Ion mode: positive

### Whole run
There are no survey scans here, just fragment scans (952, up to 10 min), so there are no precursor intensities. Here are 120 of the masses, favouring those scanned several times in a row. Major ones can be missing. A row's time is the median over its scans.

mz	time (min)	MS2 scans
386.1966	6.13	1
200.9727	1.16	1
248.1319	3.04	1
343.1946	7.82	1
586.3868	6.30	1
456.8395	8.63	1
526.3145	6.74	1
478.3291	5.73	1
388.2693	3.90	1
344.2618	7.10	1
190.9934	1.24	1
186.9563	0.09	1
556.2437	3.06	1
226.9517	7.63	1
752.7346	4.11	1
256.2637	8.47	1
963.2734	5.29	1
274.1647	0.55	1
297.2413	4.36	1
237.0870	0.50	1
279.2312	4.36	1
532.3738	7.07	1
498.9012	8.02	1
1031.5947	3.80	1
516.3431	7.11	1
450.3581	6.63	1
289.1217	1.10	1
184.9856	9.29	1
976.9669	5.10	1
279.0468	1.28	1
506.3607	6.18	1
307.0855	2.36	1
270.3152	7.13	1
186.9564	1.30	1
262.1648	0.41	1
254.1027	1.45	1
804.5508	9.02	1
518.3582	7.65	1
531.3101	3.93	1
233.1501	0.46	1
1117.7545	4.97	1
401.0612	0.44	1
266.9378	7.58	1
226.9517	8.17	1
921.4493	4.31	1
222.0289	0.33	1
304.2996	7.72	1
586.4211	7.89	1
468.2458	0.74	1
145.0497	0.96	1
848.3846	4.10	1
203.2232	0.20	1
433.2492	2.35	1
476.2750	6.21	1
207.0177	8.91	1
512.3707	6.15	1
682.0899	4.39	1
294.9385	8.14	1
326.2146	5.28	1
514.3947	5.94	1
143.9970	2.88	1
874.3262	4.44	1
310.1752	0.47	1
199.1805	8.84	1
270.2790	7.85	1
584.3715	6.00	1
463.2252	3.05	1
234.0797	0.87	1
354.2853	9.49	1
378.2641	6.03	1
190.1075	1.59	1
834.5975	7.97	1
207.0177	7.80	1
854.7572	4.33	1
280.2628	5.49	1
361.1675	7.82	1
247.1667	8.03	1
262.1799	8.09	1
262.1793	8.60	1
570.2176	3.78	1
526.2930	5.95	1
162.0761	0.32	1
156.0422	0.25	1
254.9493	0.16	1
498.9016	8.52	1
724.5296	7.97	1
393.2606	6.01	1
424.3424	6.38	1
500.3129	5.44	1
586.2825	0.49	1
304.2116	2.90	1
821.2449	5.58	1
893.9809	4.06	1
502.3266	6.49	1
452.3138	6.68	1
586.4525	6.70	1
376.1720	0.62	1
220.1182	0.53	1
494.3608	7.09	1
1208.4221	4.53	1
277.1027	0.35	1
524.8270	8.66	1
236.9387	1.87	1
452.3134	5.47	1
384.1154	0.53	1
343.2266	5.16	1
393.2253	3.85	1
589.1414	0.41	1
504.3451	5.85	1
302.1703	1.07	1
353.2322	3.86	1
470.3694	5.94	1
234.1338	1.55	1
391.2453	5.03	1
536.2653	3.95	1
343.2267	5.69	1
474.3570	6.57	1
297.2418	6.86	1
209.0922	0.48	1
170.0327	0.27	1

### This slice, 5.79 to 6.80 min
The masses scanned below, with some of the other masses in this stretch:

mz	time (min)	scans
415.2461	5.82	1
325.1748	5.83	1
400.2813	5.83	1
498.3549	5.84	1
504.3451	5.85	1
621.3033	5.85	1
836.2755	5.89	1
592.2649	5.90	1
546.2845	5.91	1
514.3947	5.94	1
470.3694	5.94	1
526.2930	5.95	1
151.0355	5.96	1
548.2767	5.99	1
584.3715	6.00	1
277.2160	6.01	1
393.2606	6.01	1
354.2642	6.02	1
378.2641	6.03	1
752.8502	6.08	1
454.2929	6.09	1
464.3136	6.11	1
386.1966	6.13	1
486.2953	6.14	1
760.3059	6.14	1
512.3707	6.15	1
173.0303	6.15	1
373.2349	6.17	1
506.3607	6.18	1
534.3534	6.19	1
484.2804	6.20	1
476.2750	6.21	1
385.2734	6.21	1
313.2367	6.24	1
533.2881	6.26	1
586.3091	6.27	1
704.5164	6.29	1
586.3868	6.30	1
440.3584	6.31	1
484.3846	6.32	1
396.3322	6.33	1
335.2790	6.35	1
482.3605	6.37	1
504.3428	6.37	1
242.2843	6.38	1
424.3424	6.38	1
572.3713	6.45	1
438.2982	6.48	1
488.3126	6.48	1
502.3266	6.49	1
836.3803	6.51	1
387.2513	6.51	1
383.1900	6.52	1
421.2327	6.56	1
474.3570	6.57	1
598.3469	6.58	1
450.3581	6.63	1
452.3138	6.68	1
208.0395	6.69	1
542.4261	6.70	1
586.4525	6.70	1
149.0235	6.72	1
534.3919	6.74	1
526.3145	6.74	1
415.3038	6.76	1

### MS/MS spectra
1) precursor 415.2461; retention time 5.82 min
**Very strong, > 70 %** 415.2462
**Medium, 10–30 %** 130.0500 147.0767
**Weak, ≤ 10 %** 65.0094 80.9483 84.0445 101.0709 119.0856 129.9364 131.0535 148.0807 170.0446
Fragments with one fitting formula: 147.0767 C5H11N2O3+, 130.0500 C5H8NO3+, 119.0856 C9H11+, 101.0709 C4H9N2O+, 84.0445 C4H6NO+. Possible markers: 84.0445 (glutamate or glutamine fragment).

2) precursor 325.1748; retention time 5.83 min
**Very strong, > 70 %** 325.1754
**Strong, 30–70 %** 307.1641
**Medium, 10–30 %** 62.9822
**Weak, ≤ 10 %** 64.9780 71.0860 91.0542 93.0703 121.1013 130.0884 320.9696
Losses from the precursor: H2O to 307.1641. Fragments with one fitting formula: 121.1013 C9H13+, 93.0703 C7H9+, 91.0542 C7H7+, 71.0860 C5H11+.

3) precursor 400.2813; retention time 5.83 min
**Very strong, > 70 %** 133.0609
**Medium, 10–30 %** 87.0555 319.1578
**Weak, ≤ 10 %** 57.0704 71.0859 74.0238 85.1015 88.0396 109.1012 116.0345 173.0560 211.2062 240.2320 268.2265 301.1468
[M+H]+ of C20H37N3O5; a weak lead is CCCCCCCCCCCCCC(=O)NCC(=O)NC(CC(N)=O)C(=O)O or something close to it. (p = 0.68). Class: Carboxylic acids and derivatives.
Fragment ions: 87.0555: C3H7N2O+ | 133.0609: C4H9N2O3+ | 173.0560: C6H9N2O4+ | 211.2062: C14H27O+ (C6H11N3O4 lost) | 268.2265: C16H30NO2+ (C4H8N2O3 lost)

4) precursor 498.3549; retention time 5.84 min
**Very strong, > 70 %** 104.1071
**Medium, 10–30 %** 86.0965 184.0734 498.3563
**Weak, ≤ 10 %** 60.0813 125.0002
Likely formula C24H52NO7P ([M+H]+, ion C24H53NO7P+). (p = 0.98). Class: Glycerophospholipids.
Fragment ions: 60.0813: C3H10N+ | 86.0965: C5H12N+ | 104.1071: C5H14NO+ | 125.0002: C2H6O4P+ | 184.0734: C5H15NO4P+ | 498.3563: C24H53NO7P+ precursor

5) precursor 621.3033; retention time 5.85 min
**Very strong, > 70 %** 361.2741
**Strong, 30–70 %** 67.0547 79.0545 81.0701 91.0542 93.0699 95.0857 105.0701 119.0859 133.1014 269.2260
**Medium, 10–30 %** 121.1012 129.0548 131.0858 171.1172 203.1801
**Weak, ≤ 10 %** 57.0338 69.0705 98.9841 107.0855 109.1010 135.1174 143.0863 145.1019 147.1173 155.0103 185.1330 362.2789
Tentatively the lipid LPI 20:4 (C29H49O12P, [M+H]+). (p = 0.55).
Fragment ions: 57.0338: C3H5O+ | 67.0547: C5H7+ | 69.0705: C5H9+ | 79.0545: C6H7+ | 81.0701: C6H9+ | 91.0542: C7H7+ | 93.0699: C7H9+ | 95.0857: C7H11+ | 98.9841: H4O4P+ | 105.0701: C8H9+ | 107.0855: C8H11+ | 109.1010: C8H13+ | 119.0859: C9H11+ | 121.1012: C9H13+ | 129.0548: C6H9O3+ | 131.0858: C10H11+ | 133.1014: C10H13+ | 135.1174: C10H15+ | 143.0863: C11H11+ | 145.1019: C11H13+ | 147.1173: C11H15+ | 155.0103: C3H8O5P+ | 171.1172: C13H15+ | 185.1330: C14H17+ | 203.1801: C15H23+ | 269.2260: C20H29+ | 361.2741: C23H37O3+

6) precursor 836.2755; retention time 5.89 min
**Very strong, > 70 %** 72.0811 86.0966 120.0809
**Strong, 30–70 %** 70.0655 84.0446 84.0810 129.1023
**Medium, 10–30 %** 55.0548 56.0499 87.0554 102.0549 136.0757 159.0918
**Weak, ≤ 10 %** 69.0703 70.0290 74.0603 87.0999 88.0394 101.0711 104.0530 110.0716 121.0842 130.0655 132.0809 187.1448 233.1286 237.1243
Fragments with one fitting formula: 159.0918 C10H11N2+, 136.0757 C8H10NO+, 130.0655 C9H8N+, 129.1023 C6H13N2O+, 120.0809 C8H10N+, 110.0716 C5H8N3+, 102.0549 C4H8NO2+, 101.0711 C4H9N2O+, 87.0554 C3H7N2O+, 86.0966 C5H12N+, 84.0810 C5H10N+, 84.0446 C4H6NO+, 74.0603 C3H8NO+, 72.0811 C4H10N+, 70.0655 C4H8N+, 69.0703 C5H9+, 56.0499 C3H6N+, 55.0548 C4H7+. Possible markers: 159.0918 (tryptophan immonium), 136.0757 (tyrosine immonium), 120.0809 (phenylalanine immonium).

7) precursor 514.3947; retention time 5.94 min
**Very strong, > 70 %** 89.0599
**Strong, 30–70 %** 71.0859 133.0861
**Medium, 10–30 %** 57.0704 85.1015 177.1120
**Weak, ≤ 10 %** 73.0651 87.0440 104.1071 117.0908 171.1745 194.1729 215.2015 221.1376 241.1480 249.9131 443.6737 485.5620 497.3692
Likely formula C25H52O9 ([M+NH4]+, ion C25H56NO9+). (p = 0.95). Class: Organooxygen compounds.
Fragment ions: 57.0704: C4H9+ | 71.0859: C5H11+ | 85.1015: C6H13+ | 89.0599: C4H9O2+ | 133.0861: C6H13O3+ | 177.1120: C8H17O4+ | 497.3692: C25H53O9+ (NH3 lost)
Ranked candidates for C25H52O9 [M+NH4]+: CCCCCCCCCOCCOCCOCCOCCOCCOCCOCCOCCO (0.46) | CC(C)CCCCCCOCCOCCOCCOCCOCCOCCOCCOCCO (in silico) (0.03) | not listed (0.51)

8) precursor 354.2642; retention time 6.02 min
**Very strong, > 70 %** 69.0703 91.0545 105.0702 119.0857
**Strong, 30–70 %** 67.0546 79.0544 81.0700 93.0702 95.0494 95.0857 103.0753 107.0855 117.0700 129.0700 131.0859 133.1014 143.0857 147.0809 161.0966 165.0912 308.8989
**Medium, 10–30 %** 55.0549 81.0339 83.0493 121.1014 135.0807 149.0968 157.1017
Likely formula C20H32O4 ([M+NH4]+, ion C20H36NO4+). (p = 0.93). Class: Fatty Acyls.
Fragment ions: 55.0549: C4H7+ | 67.0546: C5H7+ | 69.0703: C5H9+ | 79.0544: C6H7+ | 81.0339: C5H5O+ | 81.0700: C6H9+ | 83.0493: C5H7O+ | 91.0545: C7H7+ | 93.0702: C7H9+ | 95.0494: C6H7O+ | 95.0857: C7H11+ | 103.0753: C5H11O2+ | 105.0702: C8H9+ | 107.0855: C8H11+ | 117.0700: C9H9+ | 119.0857: C9H11+ | 121.1014: C9H13+ | 129.0700: C10H9+ | 131.0859: C10H11+ | 133.1014: C10H13+ | 135.0807: C9H11O+ | 143.0857: C11H11+ | 147.0809: C10H11O+ | 149.0968: C10H13O+ | 157.1017: C12H13+ | 161.0966: C11H13O+ | 165.0912: C10H13O2+ (C10H23NO2 lost)

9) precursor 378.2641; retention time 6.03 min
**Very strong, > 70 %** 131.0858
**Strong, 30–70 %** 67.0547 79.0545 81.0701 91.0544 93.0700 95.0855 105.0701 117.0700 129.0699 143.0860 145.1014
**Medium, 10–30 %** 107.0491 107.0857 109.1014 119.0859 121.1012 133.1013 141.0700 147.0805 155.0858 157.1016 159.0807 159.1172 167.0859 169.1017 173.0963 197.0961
The ion is C22H36NO4+. (p = 1.00).
Fragment ions: 67.0547: C5H7+ | 79.0545: C6H7+ | 81.0701: C6H9+ | 91.0544: C7H7+ | 93.0700: C7H9+ | 95.0855: C7H11+ | 105.0701: C8H9+ | 107.0491: C7H7O+ | 107.0857: C8H11+ | 109.1014: C8H13+ | 117.0700: C9H9+ | 119.0859: C9H11+ | 121.1012: C9H13+ | 129.0699: C10H9+ | 131.0858: C10H11+ | 133.1013: C10H13+ | 141.0700: C11H9+ | 143.0860: C11H11+ | 145.1014: C11H13+ | 147.0805: C10H11O+ | 155.0858: C12H11+ | 157.1016: C12H13+ | 159.0807: C11H11O+ | 159.1172: C12H15+ | 167.0859: C13H11+ | 169.1017: C13H13+ | 173.0963: C12H13O+ | 197.0961: C14H13O+

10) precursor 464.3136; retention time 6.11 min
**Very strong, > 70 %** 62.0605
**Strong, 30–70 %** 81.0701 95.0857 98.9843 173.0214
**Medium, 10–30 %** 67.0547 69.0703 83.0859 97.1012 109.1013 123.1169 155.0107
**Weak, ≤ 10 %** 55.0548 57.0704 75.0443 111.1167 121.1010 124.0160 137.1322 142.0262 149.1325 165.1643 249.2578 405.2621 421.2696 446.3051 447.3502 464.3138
Tentatively the lipid LPE O-18:2 (C23H46NO6P, [M+H]+). (p = 0.55).
Fragment ions: 57.0704: C4H9+ | 62.0605: C2H8NO+ | 67.0547: C5H7+ | 69.0703: C5H9+ | 81.0701: C6H9+ | 83.0859: C6H11+ | 95.0857: C7H11+ | 97.1012: C7H13+ | 98.9843: H4O4P+ | 109.1013: C8H13+ | 111.1167: C8H15+ | 121.1010: C9H13+ | 123.1169: C9H15+ | 155.0107: C3H8O5P+ | 173.0214: C3H10O6P+ | 464.3138: C23H47NO6P+ precursor

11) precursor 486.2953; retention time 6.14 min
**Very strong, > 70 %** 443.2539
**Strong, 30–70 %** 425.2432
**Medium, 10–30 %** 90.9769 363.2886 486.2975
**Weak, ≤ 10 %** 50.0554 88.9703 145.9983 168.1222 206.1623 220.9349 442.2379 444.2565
Comes out with scan 10, and together they fit one molecule, C23H46NO6P, as [M+H]+ there and [M+Na]+ here. That would make the ion C23H46NNaO6P+.
Fragment ions: 145.9983: C2H6NNaO3P+ | 363.2886: C21H40NaO3+ (C2H6NO3P lost) | 425.2432: C21H39NaO5P+ (C2H7NO lost) | 443.2539: C21H41NaO6P+ (C2H5N lost) | 486.2975: C23H46NNaO6P+ precursor

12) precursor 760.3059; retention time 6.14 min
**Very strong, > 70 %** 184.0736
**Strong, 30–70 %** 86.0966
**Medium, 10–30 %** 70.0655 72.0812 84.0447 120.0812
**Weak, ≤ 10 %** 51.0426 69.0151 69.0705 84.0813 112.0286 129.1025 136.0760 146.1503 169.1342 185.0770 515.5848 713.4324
Fragments with one fitting formula: 120.0812 C8H10N+, 86.0966 C5H12N+, 84.0813 C5H10N+, 84.0447 C4H6NO+, 72.0812 C4H10N+, 70.0655 C4H8N+. Possible markers: 70.0655 (proline immonium).

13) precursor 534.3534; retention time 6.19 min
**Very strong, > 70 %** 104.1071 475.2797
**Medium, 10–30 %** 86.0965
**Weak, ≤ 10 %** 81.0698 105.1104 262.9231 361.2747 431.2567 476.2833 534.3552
Likely formula C25H54NO7P ([M+Na]+, ion C25H54NNaO7P+). (p = 0.98). Class: Glycerophospholipids.
Fragment ions: 86.0965: C5H12N+ | 104.1071: C5H14NO+ | 475.2797: C22H45NaO7P+ (C3H9N lost) | 534.3552: C25H54NNaO7P+ precursor

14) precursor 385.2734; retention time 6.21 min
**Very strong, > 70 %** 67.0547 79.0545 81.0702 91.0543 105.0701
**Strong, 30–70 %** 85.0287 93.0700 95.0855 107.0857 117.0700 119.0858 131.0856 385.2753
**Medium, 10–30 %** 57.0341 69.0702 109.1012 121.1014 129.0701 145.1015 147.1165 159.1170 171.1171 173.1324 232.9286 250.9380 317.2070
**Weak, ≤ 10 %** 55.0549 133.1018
The ion is C25H37O3+. (p = 0.99).
Fragment ions: 55.0549: C4H7+ | 57.0341: C3H5O+ | 67.0547: C5H7+ | 69.0702: C5H9+ | 79.0545: C6H7+ | 81.0702: C6H9+ | 85.0287: C4H5O2+ | 91.0543: C7H7+ | 93.0700: C7H9+ | 95.0855: C7H11+ | 105.0701: C8H9+ | 107.0857: C8H11+ | 109.1012: C8H13+ | 117.0700: C9H9+ | 119.0858: C9H11+ | 121.1014: C9H13+ | 129.0701: C10H9+ | 131.0856: C10H11+ | 133.1018: C10H13+ | 145.1015: C11H13+ | 147.1165: C11H15+ | 159.1170: C12H15+ | 171.1171: C13H15+ | 173.1324: C13H17+ | 385.2753: C25H37O3+ precursor

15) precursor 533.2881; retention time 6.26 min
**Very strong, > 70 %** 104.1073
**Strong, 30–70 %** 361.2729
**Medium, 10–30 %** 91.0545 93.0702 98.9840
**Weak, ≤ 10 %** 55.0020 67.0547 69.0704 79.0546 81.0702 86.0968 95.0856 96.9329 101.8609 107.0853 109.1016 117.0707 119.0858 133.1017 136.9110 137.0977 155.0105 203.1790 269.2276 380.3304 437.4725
Fragments with one fitting formula: 133.1017 C10H13+, 119.0858 C9H11+, 117.0707 C9H9+, 109.1016 C8H13+, 107.0853 C8H11+, 104.1073 C5H14NO+, 95.0856 C7H11+, 93.0702 C7H9+, 91.0545 C7H7+, 86.0968 C5H12N+, 81.0702 C6H9+, 79.0546 C6H7+, 69.0704 C5H9+, 67.0547 C5H7+. Possible markers: 104.1073 (choline).

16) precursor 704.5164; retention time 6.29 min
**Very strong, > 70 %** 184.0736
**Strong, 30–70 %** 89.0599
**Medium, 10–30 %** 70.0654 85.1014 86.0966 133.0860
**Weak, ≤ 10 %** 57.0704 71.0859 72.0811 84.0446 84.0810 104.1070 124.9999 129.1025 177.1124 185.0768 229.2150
Fragments with one fitting formula: 133.0860 C6H13O3+, 129.1025 C6H13N2O+, 89.0599 C4H9O2+, 86.0966 C5H12N+, 85.1014 C6H13+, 84.0446 C4H6NO+, 72.0811 C4H10N+, 71.0859 C5H11+, 70.0654 C4H8N+, 57.0704 C4H9+. Possible markers: 133.0860 (polyethylene glycol unit), 89.0599 (polyethylene glycol unit).

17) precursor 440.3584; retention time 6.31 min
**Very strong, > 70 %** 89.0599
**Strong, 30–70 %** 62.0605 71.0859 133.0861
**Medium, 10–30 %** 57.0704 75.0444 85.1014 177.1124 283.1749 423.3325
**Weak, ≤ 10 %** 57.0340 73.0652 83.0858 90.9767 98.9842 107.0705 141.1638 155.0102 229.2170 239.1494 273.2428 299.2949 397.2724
The ion is C22H50NO7+. (p = 1.00). Class: Organooxygen compounds.
Fragment ions: 57.0704: C4H9+ | 71.0859: C5H11+ | 73.0652: C4H9O+ | 75.0444: C3H7O2+ | 85.1014: C6H13+ | 89.0599: C4H9O2+ | 133.0861: C6H13O3+ | 177.1124: C8H17O4+ | 229.2170: C14H29O2+ | 283.1749: C12H27O7+ (C10H23N lost) | 299.2949: C19H39O2+ | 423.3325: C22H47O7+ (NH3 lost)

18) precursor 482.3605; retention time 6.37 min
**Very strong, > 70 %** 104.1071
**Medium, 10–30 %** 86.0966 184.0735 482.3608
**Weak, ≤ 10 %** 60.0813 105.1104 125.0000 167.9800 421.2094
Lipid LPC O-16:0 (C24H52NO6P, [M+H]+), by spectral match. Branching and the place of the chain on the backbone are not determined.
Fragment ions: 60.0813: C3H10N+ | 86.0966: C5H12N+ | 104.1071: C5H14NO+ | 125.0000: C2H6O4P+ | 184.0735: C5H15NO4P+ | 482.3608: C24H53NO6P+ precursor

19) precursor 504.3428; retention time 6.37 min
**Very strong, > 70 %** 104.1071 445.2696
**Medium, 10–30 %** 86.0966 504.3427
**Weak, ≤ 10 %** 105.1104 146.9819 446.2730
Comes out with scan 18, and together they fit one molecule, C24H52NO6P, as [M+H]+ there and [M+Na]+ here. The ion is then C24H52NNaO6P+.
Fragment ions: 86.0966: C5H12N+ | 104.1071: C5H14NO+ | 146.9819: C2H5NaO4P+ | 445.2696: C21H43NaO6P+ (C3H9N lost) | 504.3427: C24H52NNaO6P+ precursor

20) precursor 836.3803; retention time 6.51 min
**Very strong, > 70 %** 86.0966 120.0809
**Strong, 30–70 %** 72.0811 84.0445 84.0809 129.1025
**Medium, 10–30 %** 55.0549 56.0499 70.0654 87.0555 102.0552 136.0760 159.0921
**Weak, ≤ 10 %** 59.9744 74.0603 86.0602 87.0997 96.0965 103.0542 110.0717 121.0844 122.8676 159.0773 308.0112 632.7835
Fragments with one fitting formula: 159.0921 C10H11N2+, 136.0760 C8H10NO+, 129.1025 C6H13N2O+, 120.0809 C8H10N+, 102.0552 C4H8NO2+, 87.0555 C3H7N2O+, 86.0966 C5H12N+, 84.0809 C5H10N+, 84.0445 C4H6NO+, 72.0811 C4H10N+, 70.0654 C4H8N+, 56.0499 C3H6N+, 55.0549 C4H7+. Possible markers: 136.0760 (tyrosine immonium), 120.0809 (phenylalanine immonium), 86.0966 (leucine or isoleucine immonium).

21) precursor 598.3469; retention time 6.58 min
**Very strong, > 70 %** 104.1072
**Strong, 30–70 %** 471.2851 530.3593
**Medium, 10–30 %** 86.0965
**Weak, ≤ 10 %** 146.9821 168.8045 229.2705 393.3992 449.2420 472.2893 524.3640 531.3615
Fragments with one fitting formula: 104.1072 C5H14NO+, 86.0965 C5H12N+. Possible markers: 104.1072 (choline), 86.0965 (leucine or isoleucine immonium).

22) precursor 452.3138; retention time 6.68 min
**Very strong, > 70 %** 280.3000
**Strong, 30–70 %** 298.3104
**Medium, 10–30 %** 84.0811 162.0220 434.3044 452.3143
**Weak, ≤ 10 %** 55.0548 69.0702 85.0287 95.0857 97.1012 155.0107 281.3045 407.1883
[M+H]+ of LPE O-17:1, C22H46NO6P. (p = 0.95).
Fragment ions: 84.0811: C5H10N+ | 85.0287: C4H5O2+ | 95.0857: C7H11+ | 155.0107: C3H8O5P+ | 280.3000: C19H38N+ (C3H9O6P lost) | 298.3104: C19H40NO+ (C3H7O5P lost) | 434.3044: C22H45NO5P+ (H2O lost) | 452.3143: C22H47NO6P+ precursor

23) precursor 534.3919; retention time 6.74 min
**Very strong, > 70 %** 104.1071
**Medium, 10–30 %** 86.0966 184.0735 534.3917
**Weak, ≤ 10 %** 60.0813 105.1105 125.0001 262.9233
The ion is C28H57NO6P+. (p = 0.99). Class: Glycerophospholipids.
Fragment ions: 60.0813: C3H10N+ | 86.0966: C5H12N+ | 104.1071: C5H14NO+ | 125.0001: C2H6O4P+ | 184.0735: C5H15NO4P+ | 534.3917: C28H57NO6P+ precursor

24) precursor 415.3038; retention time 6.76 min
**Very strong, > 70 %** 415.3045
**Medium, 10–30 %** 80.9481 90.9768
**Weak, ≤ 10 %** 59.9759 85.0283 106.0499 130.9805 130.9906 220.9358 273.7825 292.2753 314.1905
The ion is C21H44NaO6+. Another ion of the same compound would help confirm this.

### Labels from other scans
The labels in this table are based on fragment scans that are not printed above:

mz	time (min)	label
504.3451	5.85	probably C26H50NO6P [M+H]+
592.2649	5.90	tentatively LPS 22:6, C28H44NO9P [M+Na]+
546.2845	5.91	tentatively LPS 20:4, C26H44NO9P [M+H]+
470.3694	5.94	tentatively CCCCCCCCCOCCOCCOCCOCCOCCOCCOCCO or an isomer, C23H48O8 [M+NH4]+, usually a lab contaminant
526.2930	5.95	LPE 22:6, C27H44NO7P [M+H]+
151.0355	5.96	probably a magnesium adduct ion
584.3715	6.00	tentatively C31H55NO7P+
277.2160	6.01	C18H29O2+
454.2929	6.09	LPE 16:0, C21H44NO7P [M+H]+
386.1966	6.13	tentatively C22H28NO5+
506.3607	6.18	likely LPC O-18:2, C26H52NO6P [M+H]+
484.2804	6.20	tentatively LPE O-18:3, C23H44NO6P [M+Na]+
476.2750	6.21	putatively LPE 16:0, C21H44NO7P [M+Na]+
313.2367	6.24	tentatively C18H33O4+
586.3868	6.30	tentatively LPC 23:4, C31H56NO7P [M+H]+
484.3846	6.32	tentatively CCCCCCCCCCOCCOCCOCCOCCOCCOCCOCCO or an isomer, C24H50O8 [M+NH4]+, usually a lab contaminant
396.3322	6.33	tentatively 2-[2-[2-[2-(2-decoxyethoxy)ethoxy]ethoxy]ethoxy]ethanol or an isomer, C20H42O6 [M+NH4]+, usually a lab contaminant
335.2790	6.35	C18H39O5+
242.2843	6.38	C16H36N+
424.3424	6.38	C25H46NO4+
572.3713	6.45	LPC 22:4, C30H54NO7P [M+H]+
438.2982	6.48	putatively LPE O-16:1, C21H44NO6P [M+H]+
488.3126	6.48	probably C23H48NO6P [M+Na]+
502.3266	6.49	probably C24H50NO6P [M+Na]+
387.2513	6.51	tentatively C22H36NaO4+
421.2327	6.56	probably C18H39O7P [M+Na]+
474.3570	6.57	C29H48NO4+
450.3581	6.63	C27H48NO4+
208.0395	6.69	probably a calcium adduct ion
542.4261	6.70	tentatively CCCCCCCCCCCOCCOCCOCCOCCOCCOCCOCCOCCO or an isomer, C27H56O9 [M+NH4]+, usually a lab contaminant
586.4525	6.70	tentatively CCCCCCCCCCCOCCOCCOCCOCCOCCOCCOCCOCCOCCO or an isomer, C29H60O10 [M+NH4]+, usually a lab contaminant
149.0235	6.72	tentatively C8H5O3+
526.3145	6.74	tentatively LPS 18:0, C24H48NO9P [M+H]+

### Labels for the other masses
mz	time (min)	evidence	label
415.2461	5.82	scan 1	unknown
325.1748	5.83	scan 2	unknown
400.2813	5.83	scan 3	tentatively CCCCCCCCCCCCCC(=O)NCC(=O)NC(CC(N)=O)C(=O)O or an isomer, C20H37N3O5 [M+H]+
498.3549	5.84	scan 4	probably C24H52NO7P [M+H]+
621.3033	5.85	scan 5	tentatively LPI 20:4, C29H49O12P [M+H]+
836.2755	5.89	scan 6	unknown
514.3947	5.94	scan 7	probably C25H52O9 [M+NH4]+
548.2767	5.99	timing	probably [M+Na]+ of the molecule that gives 526.2930 (LPE 22:6)
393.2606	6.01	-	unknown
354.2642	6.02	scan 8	probably C20H32O4 [M+NH4]+
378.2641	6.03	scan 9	C22H36NO4+
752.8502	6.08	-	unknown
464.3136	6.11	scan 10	tentatively LPE O-18:2, C23H46NO6P [M+H]+
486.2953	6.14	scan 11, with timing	probably [M+Na]+ of the molecule that gives 464.3136 (tentatively LPE O-18:2)
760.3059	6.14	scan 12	unknown
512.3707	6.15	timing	probably [M+H]+ of the molecule that gives 534.3534 (C25H54NO7P)
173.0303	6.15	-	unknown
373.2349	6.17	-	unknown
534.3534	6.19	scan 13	probably C25H54NO7P [M+Na]+
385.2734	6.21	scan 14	C25H37O3+
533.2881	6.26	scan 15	unknown
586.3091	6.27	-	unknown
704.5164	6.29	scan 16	unknown
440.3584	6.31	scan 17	C22H50NO7+, in a PEG-type series, so probably a contaminant
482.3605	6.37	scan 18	putatively LPC O-16:0, C24H52NO6P [M+H]+
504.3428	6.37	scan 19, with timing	probably [M+Na]+ of the molecule that gives 482.3605 (putatively LPC O-16:0)
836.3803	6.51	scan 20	unknown
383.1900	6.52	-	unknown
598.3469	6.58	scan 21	unknown
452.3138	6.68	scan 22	LPE O-17:1, C22H46NO6P [M+H]+
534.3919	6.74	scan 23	C28H57NO6P+
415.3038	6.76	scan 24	probably C21H44NaO6+

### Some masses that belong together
- At 5.95 min, 2 masses probably come from one molecule, LPE 22:6 (C27H44NO7P): 526.2930 [M+H]+ and 548.2767 [M+Na]+.
- At 6.11 min, 2 masses probably come from one molecule, tentatively LPE O-18:2 (C23H46NO6P): 464.3136 [M+H]+ and 486.2953 [M+Na]+.
- At 6.19 min, 2 masses probably come from one molecule, C25H54NO7P: 534.3534 [M+Na]+ and 512.3707 [M+H]+.
- At 6.37 min, 2 masses probably come from one molecule, putatively LPC O-16:0 (C24H52NO6P): 482.3605 [M+H]+ and 504.3428 [M+Na]+.